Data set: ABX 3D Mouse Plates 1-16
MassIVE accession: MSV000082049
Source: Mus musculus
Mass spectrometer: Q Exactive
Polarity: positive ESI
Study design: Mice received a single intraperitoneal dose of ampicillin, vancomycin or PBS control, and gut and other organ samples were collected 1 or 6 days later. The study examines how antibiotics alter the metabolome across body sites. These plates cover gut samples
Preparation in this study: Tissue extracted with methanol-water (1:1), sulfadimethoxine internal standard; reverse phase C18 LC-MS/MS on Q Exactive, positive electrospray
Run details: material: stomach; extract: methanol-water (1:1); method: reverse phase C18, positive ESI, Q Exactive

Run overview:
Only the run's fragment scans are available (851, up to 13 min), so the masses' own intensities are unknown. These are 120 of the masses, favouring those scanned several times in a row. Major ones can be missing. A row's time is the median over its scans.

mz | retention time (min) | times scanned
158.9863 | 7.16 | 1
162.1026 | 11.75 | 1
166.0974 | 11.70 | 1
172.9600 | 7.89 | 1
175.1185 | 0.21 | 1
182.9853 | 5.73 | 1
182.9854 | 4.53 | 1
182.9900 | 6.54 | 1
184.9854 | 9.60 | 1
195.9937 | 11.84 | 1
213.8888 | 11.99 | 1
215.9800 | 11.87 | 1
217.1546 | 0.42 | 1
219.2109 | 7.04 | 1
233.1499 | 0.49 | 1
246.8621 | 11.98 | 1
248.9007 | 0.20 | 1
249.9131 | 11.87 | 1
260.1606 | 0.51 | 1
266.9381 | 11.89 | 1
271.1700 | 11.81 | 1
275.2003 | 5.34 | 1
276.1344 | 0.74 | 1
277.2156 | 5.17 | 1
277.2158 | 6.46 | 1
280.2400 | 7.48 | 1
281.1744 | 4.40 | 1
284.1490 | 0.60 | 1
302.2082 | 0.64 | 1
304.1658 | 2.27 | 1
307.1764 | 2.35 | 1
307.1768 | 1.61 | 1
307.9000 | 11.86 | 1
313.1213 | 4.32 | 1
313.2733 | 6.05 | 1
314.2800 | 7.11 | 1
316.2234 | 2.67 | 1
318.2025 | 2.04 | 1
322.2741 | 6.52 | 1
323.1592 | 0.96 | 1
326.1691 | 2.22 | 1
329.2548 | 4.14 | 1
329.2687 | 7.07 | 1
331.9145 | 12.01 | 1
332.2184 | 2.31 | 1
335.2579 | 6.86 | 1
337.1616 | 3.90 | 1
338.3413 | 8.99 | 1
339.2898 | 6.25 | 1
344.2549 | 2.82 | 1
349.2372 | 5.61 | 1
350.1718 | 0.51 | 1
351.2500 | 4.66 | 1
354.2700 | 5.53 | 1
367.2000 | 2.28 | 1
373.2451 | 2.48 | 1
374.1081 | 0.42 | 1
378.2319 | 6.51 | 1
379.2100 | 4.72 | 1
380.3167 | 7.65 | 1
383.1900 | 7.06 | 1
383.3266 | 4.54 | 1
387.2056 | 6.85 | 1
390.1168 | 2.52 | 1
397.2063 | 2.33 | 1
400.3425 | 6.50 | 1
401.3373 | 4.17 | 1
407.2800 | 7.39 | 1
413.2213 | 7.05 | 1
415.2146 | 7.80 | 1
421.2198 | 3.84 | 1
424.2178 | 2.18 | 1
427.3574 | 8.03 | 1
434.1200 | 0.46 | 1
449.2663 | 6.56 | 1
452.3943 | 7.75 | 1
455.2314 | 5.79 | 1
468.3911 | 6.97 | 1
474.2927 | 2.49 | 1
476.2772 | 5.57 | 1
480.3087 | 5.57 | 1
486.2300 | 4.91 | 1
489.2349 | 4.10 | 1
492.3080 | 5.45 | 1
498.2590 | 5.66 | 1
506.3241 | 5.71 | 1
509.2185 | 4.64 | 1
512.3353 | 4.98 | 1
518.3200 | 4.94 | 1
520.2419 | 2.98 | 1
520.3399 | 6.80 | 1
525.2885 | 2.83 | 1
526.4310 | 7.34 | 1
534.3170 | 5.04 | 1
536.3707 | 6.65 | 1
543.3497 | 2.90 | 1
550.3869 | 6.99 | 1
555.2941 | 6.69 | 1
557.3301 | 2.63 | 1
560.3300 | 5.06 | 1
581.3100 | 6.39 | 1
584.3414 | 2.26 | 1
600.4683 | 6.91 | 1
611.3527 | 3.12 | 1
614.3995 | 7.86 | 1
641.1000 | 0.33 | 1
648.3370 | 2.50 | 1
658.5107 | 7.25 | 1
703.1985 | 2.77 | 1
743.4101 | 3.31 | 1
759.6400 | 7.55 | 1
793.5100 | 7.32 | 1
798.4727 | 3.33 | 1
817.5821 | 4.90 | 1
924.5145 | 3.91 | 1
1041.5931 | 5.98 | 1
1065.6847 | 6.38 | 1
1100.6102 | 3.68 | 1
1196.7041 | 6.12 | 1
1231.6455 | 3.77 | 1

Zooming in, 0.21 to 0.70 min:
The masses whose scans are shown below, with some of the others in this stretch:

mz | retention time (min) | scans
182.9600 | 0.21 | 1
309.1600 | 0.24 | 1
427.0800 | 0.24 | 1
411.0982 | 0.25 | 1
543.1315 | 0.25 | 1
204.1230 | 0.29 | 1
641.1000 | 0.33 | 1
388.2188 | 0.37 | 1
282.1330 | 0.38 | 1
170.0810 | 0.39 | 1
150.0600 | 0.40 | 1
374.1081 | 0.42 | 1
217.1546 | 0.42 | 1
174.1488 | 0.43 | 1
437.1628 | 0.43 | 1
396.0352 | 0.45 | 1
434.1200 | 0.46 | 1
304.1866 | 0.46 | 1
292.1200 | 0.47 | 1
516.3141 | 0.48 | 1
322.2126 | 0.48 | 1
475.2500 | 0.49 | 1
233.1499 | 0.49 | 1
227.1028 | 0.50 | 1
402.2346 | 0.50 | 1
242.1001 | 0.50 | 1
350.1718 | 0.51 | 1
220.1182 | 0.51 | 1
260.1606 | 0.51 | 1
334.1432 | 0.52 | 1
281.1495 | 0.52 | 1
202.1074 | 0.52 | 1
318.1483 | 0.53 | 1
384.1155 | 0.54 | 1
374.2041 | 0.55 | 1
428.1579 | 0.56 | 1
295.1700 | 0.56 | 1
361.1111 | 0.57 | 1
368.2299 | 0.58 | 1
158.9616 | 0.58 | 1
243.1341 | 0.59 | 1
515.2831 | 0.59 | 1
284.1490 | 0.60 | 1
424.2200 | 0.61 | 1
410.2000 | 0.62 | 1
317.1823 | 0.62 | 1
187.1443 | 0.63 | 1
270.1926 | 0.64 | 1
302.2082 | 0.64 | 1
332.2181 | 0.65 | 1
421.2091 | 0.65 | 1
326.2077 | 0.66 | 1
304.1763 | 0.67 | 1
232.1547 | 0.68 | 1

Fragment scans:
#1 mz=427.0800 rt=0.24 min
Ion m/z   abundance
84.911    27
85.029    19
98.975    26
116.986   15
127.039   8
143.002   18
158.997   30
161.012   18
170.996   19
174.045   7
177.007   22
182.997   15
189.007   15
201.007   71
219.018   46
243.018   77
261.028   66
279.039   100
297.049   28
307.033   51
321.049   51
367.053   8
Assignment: Small ions: 127.039 C6H7O3+, 85.029 C4H5O2+. No confident formula. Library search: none.

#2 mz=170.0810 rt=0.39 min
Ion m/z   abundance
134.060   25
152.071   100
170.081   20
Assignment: [M+H]+ of C8H11NO3, probably pyridoxine, Cc1ncc(CO)c(CO)c1O. Class: Pyridines and derivatives.
Candidates for C8H11NO3 [M+H]+, with the chance of each: pyridoxine, Cc1ncc(CO)c(CO)c1O: 0.90 | something else: 0.10
Fragment ions: 170.081: C8H12NO3+ (precursor) | 152.071: C8H10NO2+ (H2O lost) | 134.060: C8H8NO+ (2 H2O lost)

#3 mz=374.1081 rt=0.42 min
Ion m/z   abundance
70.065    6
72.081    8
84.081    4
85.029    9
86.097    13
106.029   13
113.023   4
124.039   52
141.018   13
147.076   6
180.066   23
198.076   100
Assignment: C15H20NO10+; most likely C15H19NO10 as [M+H]+. No structure assigned. Class: Organooxygen compounds.
Candidates for C15H19NO10 [M+H]+, with the chance of each: O=C(OCC(O)COC1OC(C(=O)O)C(O)C(O)C1O)c1cccnc1 (in silico): 0.08 | O=C(OCC(CO)OC1OC(C(=O)O)C(O)C(O)C1O)c1cccnc1 (in silico): 0.04 | something else: 0.88
Fragment ions: 198.076: C9H12NO4+ (C6H8O6 lost) | 180.066: C9H10NO3+ (C6H10O7 lost) | 141.018: C6H5O4+ | 124.039: C6H6NO2+ | 113.023: C5H5O3+ | 106.029: C6H4NO+ | 86.097: C5H12N+ | 85.029: C4H5O2+ | 84.081: C5H10N+ | 72.081: C4H10N+ | 70.065: C4H8N+

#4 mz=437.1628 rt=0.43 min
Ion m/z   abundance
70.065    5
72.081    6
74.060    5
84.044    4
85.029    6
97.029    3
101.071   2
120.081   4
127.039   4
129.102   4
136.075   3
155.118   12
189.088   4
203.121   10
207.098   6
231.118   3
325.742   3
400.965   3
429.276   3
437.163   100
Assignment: Small ions: 155.118 C8H15N2O+, 127.039 C6H7O3+, 120.081 C8H10N+, 101.071 C4H9N2O+, 97.029 C5H5O2+, 85.029 C4H5O2+, 84.044 C4H6NO+, 74.060 C3H8NO+, 72.081 C4H10N+, 70.065 C4H8N+. Often a marker: 120.081 (phenylalanine immonium), 84.044 (glutamate or glutamine fragment), 70.065 (proline immonium); isomers are possible. No confident formula. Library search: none.

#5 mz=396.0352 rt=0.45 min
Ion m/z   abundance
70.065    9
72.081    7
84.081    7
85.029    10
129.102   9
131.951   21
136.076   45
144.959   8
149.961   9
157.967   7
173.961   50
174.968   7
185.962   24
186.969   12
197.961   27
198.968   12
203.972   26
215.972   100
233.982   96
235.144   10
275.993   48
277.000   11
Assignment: Reads as inorganic or metal-containing ion.

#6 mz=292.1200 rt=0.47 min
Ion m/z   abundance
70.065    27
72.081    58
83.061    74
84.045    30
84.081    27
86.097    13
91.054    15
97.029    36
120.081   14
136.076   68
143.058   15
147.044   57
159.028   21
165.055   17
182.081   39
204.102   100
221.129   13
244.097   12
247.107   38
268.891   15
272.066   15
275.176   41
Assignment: Small ions: 136.076 C8H10NO+, 120.081 C8H10N+, 97.029 C5H5O2+, 91.054 C7H7+, 86.097 C5H12N+, 84.081 C5H10N+, 84.045 C4H6NO+, 83.061 C4H7N2+, 72.081 C4H10N+, 70.065 C4H8N+. Often a marker: 136.076 (tyrosine immonium), 84.081 (lysine or pipecolate immonium), 84.045 (glutamate or glutamine fragment); isomers are possible. No confident formula. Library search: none.

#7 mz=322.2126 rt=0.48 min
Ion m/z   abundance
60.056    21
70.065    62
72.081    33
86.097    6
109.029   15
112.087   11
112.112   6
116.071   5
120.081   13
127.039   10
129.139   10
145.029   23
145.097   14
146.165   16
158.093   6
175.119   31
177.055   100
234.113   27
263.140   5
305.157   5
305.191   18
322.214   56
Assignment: C17H28N3O3+; most likely C17H27N3O3 as [M+H]+. No structure assigned. This scan alone may not settle the call.
Candidates for C17H27N3O3 [M+H]+, with the chance of each: COc1cc(C=CC(=O)NCCCCNCCCN)ccc1O: 0.18 | COc1cc(C=CC(=O)NCCCNCCCCN)ccc1O (in silico): 0.13 | COc1cc(C=CC(=O)N(CCCN)CCCCN)ccc1O: 0.03 | something else: 0.66
Fragment ions: 322.214: C17H28N3O3+ (precursor) | 263.140: C14H19N2O3+ (C3H9N lost) | 234.113: C13H16NO3+ (C4H12N2 lost) | 177.055: C10H9O3+ (C7H19N3 lost) | 158.093: C6H12N3O2+ (C11H16O lost) | 146.165: C7H20N3+ (C10H8O3 lost) | 145.097: C6H13N2O2+ (C11H15NO lost) | 145.029: C9H5O2+ | 129.139: C7H17N2+ (C10H11NO3 lost) | 127.039: C6H7O3+ (C11H21N3 lost) | 120.081: C8H10N+ | 116.071: C5H10NO2+ | 112.112: C7H14N+ | 112.087: C5H10N3+ | 109.029: C6H5O2+ | 86.097: C5H12N+ | 72.081: C4H10N+ | 70.065: C4H8N+

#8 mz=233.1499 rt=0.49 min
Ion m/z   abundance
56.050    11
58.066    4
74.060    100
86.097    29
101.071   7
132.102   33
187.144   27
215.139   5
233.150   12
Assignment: C10H21N2O4+; most likely C10H20N2O4 as [M+H]+. No structure assigned. Class: Carboxylic acids and derivatives.
Fragment ions: 233.150: C10H21N2O4+ (precursor) | 215.139: C10H19N2O3+ (H2O lost) | 187.144: C9H19N2O2+ (CH2O2 lost) | 132.102: C6H14NO2+ (C4H7NO2 lost) | 101.071: C4H9N2O+ (C6H12O3 lost) | 86.097: C5H12N+ (C5H9NO4 lost) | 74.060: C3H8NO+ (C7H13NO3 lost) | 58.066: C3H8N+ (C7H13NO4 lost) | 56.050: C3H6N+ (C7H15NO4 lost)

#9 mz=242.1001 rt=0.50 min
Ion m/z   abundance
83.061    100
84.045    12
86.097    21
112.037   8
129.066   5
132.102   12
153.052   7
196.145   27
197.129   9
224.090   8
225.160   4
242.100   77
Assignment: The ion is C9H17NNaO5+.

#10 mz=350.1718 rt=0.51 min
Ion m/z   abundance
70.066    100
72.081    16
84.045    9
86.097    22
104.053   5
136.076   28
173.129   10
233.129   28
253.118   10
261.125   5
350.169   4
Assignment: Tentatively Pro-Tyr-Ala, CC(NC(=O)C(Cc1ccc(O)cc1)NC(=O)C1CCCN1)C(=O)O or a related isomer (C17H23N3O5, [M+H]+).
Fragment ions: 350.169: C17H24N3O5+ (precursor) | 261.125: C14H17N2O3+ (C3H7NO2 lost) | 253.118: C12H17N2O4+ (C5H7NO lost) | 233.129: C13H17N2O2+ (C4H7NO3 lost) | 173.129: C8H17N2O2+ (C9H7NO3 lost) | 136.076: C8H10NO+ | 86.097: C5H12N+ | 84.045: C4H6NO+ | 72.081: C4H10N+ | 70.066: C4H8N+

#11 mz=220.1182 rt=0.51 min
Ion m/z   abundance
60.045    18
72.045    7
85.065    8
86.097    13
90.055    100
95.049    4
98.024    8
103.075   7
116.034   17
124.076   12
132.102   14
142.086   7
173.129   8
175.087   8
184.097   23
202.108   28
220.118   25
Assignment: [M+H]+ of pantothenic acid (C9H17NO5); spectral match. OC(C(=O)NCCC(=O)O)C(C)(C)CO. (Organic oxygen compounds / Organooxygen compounds).
Fragment ions: 220.118: C9H18NO5+ (precursor) | 202.108: C9H16NO4+ (H2O lost) | 184.097: C9H14NO3+ (2 H2O lost) | 142.086: C7H12NO2+ (C2H6O3 lost) | 124.076: C7H10NO+ | 116.034: C4H6NO3+ (C5H12O2 lost) | 103.075: C5H11O2+ (C4H7NO3 lost) | 98.024: C4H4NO2+ | 95.049: C6H7O+ | 90.055: C3H8NO2+ (C6H10O3 lost) | 86.097: C5H12N+ (C4H6O5 lost) | 85.065: C5H9O+ (C4H9NO4 lost) | 72.045: C3H6NO+ (C6H12O4 lost)

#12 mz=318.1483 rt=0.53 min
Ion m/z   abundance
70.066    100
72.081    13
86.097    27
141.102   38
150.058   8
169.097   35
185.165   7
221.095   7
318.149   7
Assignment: Tentatively Pro-Ala-Met, CSCCC(NC(=O)C(C)NC(=O)C1CCCN1)C(=O)O or a related isomer (C13H23N3O4S, [M+H]+). Class: Carboxylic acids and derivatives.
Fragment ions: 318.149: C13H24N3O4S+ (precursor) | 221.095: C8H17N2O3S+ (C5H7NO lost) | 185.165: C10H21N2O+ (C3H3NO3S lost) | 169.097: C8H13N2O2+ (C5H11NO2S lost) | 150.058: C5H12NO2S+ (C8H12N2O2 lost) | 141.102: C7H13N2O+ (C6H11NO3S lost) | 86.097: C5H12N+ | 72.081: C4H10N+ | 70.066: C4H8N+

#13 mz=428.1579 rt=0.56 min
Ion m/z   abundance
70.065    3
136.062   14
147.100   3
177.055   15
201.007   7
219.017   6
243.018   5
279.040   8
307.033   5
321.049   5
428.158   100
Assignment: Best ion formula, uncertain: C20H27KN3O5+. This ion alone may not settle the call.
Fragment ions: 428.158: C20H27KN3O5+ (precursor) | 279.040: C13H10KN3O2+• | 243.018: C10H8KN2O3+ (C10H19NO2 lost) | 219.017: C8H8KN2O3+ | 201.007: C8H6KN2O2+ | 177.055: C10H9O3+ | 70.065: C4H8N+

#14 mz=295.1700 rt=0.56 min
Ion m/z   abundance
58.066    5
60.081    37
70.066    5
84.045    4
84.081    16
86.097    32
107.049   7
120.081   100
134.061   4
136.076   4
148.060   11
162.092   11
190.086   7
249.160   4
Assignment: Small ions: 120.081 C8H10N+, 107.049 C7H7O+, 86.097 C5H12N+, 84.081 C5H10N+, 60.081 C3H10N+, 58.066 C3H8N+. Often a marker: 120.081 (phenylalanine immonium), 86.097 (leucine or isoleucine immonium), 84.081 (lysine or pipecolate immonium); isomers are possible. No confident formula. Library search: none.

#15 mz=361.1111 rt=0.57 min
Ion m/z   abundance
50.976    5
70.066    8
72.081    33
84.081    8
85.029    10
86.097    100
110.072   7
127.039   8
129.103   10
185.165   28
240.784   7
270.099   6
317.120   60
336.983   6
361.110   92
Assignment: Small ions: 129.103 C6H13N2O+, 110.072 C5H8N3+, 86.097 C5H12N+, 85.029 C4H5O2+, 84.081 C5H10N+, 72.081 C4H10N+, 70.066 C4H8N+. Often a marker: 86.097 (leucine or isoleucine immonium); isomers are possible. No confident formula. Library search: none.

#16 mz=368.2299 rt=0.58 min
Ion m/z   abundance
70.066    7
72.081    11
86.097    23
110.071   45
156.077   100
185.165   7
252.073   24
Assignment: C17H30N5O4+; most likely C17H29N5O4 as [M+H]+. No structure assigned. Class: Polypeptides.
Fragment ions: 185.165: C10H21N2O+ (C7H9N3O3 lost) | 156.077: C6H10N3O2+ | 110.071: C5H8N3+ | 86.097: C5H12N+ | 72.081: C4H10N+ | 70.066: C4H8N+

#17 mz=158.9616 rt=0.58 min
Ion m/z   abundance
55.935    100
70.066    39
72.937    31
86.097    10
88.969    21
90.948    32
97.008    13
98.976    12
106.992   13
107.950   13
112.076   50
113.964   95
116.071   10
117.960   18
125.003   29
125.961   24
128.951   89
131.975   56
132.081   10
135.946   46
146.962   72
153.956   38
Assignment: Reads as salt cluster ion.

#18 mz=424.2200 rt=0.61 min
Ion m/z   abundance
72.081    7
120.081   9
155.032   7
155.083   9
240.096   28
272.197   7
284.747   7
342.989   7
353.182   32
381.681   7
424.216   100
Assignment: Small ions: 120.081 C8H10N+, 72.081 C4H10N+. Often a marker: 120.081 (phenylalanine immonium); isomers are possible. No confident formula. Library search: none.

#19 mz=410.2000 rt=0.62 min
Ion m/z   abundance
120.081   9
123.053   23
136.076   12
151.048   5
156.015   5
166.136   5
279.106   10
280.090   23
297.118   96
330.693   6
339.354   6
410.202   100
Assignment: Best ion formula, uncertain: C16H29N5NaO6+. This ion alone may not settle the call.
Fragment ions: 410.202: C16H29N5NaO6+ (precursor) | 297.118: C10H18N4NaO5+ (C6H11NO lost) | 280.090: C10H15N3NaO5+ (C6H14N2O lost) | 279.106: C10H16N4NaO4+ (C6H13NO2 lost) | 151.048: C5H8N2NaO2+ | 136.076: C8H10NO+ | 123.053: C4H8N2NaO+ | 120.081: C8H10N+

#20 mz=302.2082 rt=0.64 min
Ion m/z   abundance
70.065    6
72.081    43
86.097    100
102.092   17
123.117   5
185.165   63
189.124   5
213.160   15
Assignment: Tentatively Ile-Val-Ala, CCC(C)C(N)C(=O)NC(C(=O)NC(C)C(=O)O)C(C)C or a related isomer (C14H27N3O4, [M+H]+).
Candidates for C14H27N3O4 [M+H]+, with the chance of each: Ile-Val-Ala, CCC(C)C(N)C(=O)NC(C(=O)NC(C)C(=O)O)C(C)C: 0.24 | Val-Ile-Ala, CCC(C)C(NC(=O)C(N)C(C)C)C(=O)NC(C)C(=O)O: 0.04 | Leu-Val-Ala, CC(C)CC(N)C(=O)NC(C(=O)NC(C)C(=O)O)C(C)C: 0.03 | something else: 0.69
Fragment ions: 213.160: C11H21N2O2+ (C3H7NO2 lost) | 189.124: C8H17N2O3+ (C6H11NO lost) | 185.165: C10H21N2O+ (C4H7NO3 lost) | 123.117: C9H15+ (C5H13N3O4 lost) | 102.092: C5H12NO+ | 86.097: C5H12N+ | 72.081: C4H10N+ | 70.065: C4H8N+

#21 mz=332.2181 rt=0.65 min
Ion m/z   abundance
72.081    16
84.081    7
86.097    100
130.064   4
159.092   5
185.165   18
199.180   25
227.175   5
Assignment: C15H30N3O5+; most likely C15H29N3O5 as [M+H]+. No structure assigned. Class: Polypeptides.
Candidates for C15H29N3O5 [M+H]+, with the chance of each: Ile-Ile-Ser, CCC(C)C(N)C(=O)NC(C(=O)NC(CO)C(=O)O)C(C)CC: 0.09 | Ile-Leu-Ser, CCC(C)C(N)C(=O)NC(CC(C)C)C(=O)NC(CO)C(=O)O: 0.08 | Leu-Ile-Ser, CCC(C)C(NC(=O)C(N)CC(C)C)C(=O)NC(CO)C(=O)O: 0.07 | Leu-Leu-Ser, CC(C)CC(N)C(=O)NC(CC(C)C)C(=O)NC(CO)C(=O)O: 0.05 | something else: 0.71
Fragment ions: 227.175: C12H23N2O2+ (C3H7NO3 lost) | 199.180: C11H23N2O+ (C4H7NO4 lost) | 185.165: C10H21N2O+ (C5H9NO4 lost) | 159.092: C10H11N2+ | 86.097: C5H12N+ | 84.081: C5H10N+ | 72.081: C4H10N+

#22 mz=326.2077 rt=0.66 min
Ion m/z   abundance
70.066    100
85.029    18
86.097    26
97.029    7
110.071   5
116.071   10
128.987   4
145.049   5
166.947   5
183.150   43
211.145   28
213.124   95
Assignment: Tentatively Ile-Pro-Pro, CCC(C)C(N)C(=O)N1CCCC1C(=O)N1CCCC1C(=O)O or a related isomer (C16H27N3O4, [M+H]+). Class: Polypeptides.
Fragment ions: 213.124: C10H17N2O3+ (C6H11NO lost) | 211.145: C11H19N2O2+ (C5H9NO2 lost) | 183.150: C10H19N2O+ (C6H9NO3 lost) | 145.049: C6H9O4+ (C10H19N3 lost) | 116.071: C5H10NO2+ | 110.071: C5H8N3+ | 97.029: C5H5O2+ | 86.097: C5H12N+ | 85.029: C4H5O2+ | 70.066: C4H8N+

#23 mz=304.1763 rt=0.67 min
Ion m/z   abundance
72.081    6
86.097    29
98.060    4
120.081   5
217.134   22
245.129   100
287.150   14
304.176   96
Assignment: Likely N=C(N)NCCCC1NC(=O)C(Cc2ccccc2)NC1=O or a close isomer (C15H21N5O2, [M+H]+). Class: Carboxylic acids and derivatives.
Fragment ions: 304.176: C15H22N5O2+ (precursor) | 287.150: C15H19N4O2+ (NH3 lost) | 245.129: C14H17N2O2+ (CH5N3 lost) | 217.134: C13H17N2O+ (C2H5N3O lost) | 120.081: C8H10N+ (C7H12N4O2 lost) | 98.060: C5H8NO+ | 86.097: C5H12N+ | 72.081: C4H10N+

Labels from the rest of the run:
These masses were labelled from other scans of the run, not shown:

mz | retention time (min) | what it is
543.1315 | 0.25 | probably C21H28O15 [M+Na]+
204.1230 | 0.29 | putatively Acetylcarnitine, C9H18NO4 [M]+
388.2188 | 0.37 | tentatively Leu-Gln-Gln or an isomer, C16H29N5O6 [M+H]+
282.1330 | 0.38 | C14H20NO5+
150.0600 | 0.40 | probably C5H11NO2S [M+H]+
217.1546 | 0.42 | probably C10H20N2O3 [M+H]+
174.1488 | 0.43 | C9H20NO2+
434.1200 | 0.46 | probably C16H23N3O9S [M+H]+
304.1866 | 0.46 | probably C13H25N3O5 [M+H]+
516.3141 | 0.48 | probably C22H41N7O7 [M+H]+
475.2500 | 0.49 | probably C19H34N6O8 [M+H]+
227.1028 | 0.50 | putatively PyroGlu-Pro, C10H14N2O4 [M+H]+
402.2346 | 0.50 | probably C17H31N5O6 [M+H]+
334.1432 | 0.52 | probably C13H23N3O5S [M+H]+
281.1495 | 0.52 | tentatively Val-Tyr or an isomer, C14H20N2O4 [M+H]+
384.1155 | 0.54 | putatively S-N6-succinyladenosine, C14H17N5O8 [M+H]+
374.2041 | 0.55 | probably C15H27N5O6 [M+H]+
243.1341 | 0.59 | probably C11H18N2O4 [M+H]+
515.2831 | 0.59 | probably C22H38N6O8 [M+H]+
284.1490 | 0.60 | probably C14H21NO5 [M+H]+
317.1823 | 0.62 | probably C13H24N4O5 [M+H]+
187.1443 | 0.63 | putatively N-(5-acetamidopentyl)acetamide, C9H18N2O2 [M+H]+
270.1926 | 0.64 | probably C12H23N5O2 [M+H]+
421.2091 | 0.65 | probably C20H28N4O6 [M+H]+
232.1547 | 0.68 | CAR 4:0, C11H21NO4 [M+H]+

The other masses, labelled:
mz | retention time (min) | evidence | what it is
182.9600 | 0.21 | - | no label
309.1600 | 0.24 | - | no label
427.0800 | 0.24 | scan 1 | no label
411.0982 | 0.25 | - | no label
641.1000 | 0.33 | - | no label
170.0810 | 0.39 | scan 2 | likely pyridoxine, C8H11NO3 [M+H]+
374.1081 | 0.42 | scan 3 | probably C15H19NO10 [M+H]+
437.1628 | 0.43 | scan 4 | no label
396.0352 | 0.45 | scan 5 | probably an inorganic or metal-containing ion
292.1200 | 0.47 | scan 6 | no label
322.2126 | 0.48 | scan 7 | probably C17H27N3O3 [M+H]+
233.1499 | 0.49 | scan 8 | probably C10H20N2O4 [M+H]+
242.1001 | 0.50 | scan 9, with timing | probably [M+Na]+ of the molecule that gives 220.1182 (putatively pantothenic acid)
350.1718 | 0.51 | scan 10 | tentatively Pro-Tyr-Ala or an isomer, C17H23N3O5 [M+H]+
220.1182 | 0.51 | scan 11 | putatively pantothenic acid, C9H17NO5 [M+H]+
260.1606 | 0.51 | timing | probably [M+NH4]+ of the molecule that gives 243.1341 (C11H18N2O4)
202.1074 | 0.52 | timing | probably [M+H-H2O]+ of the molecule that gives 220.1182 (putatively pantothenic acid)
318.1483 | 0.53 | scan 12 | tentatively Pro-Ala-Met or an isomer, C13H23N3O4S [M+H]+
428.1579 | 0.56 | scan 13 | tentatively C20H27KN3O5+
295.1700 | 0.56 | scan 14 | no label
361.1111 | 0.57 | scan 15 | no label
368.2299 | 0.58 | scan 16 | probably C17H29N5O4 [M+H]+
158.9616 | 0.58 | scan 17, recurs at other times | probably a salt cluster ion (perhaps background, or a peak's tail)
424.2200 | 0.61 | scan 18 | no label
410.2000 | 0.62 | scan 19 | tentatively C16H29N5NaO6+
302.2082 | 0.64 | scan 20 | tentatively Ile-Val-Ala or an isomer, C14H27N3O4 [M+H]+
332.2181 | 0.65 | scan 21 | probably C15H29N3O5 [M+H]+
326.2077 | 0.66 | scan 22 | tentatively Ile-Pro-Pro or an isomer, C16H27N3O4 [M+H]+
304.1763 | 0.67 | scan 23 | likely N=C(N)NCCCC1NC(=O)C(Cc2ccccc2)NC1=O or an isomer, C15H21N5O2 [M+H]+

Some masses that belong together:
- At 0.51 min, 3 masses probably come from one molecule, putatively pantothenic acid (C9H17NO5): 220.1182 [M+H]+, 242.1001 [M+Na]+ and 202.1074 [M+H-H2O]+.
- At 0.59 min, 2 masses probably come from one molecule, C11H18N2O4: 243.1341 [M+H]+ and 260.1606 [M+NH4]+.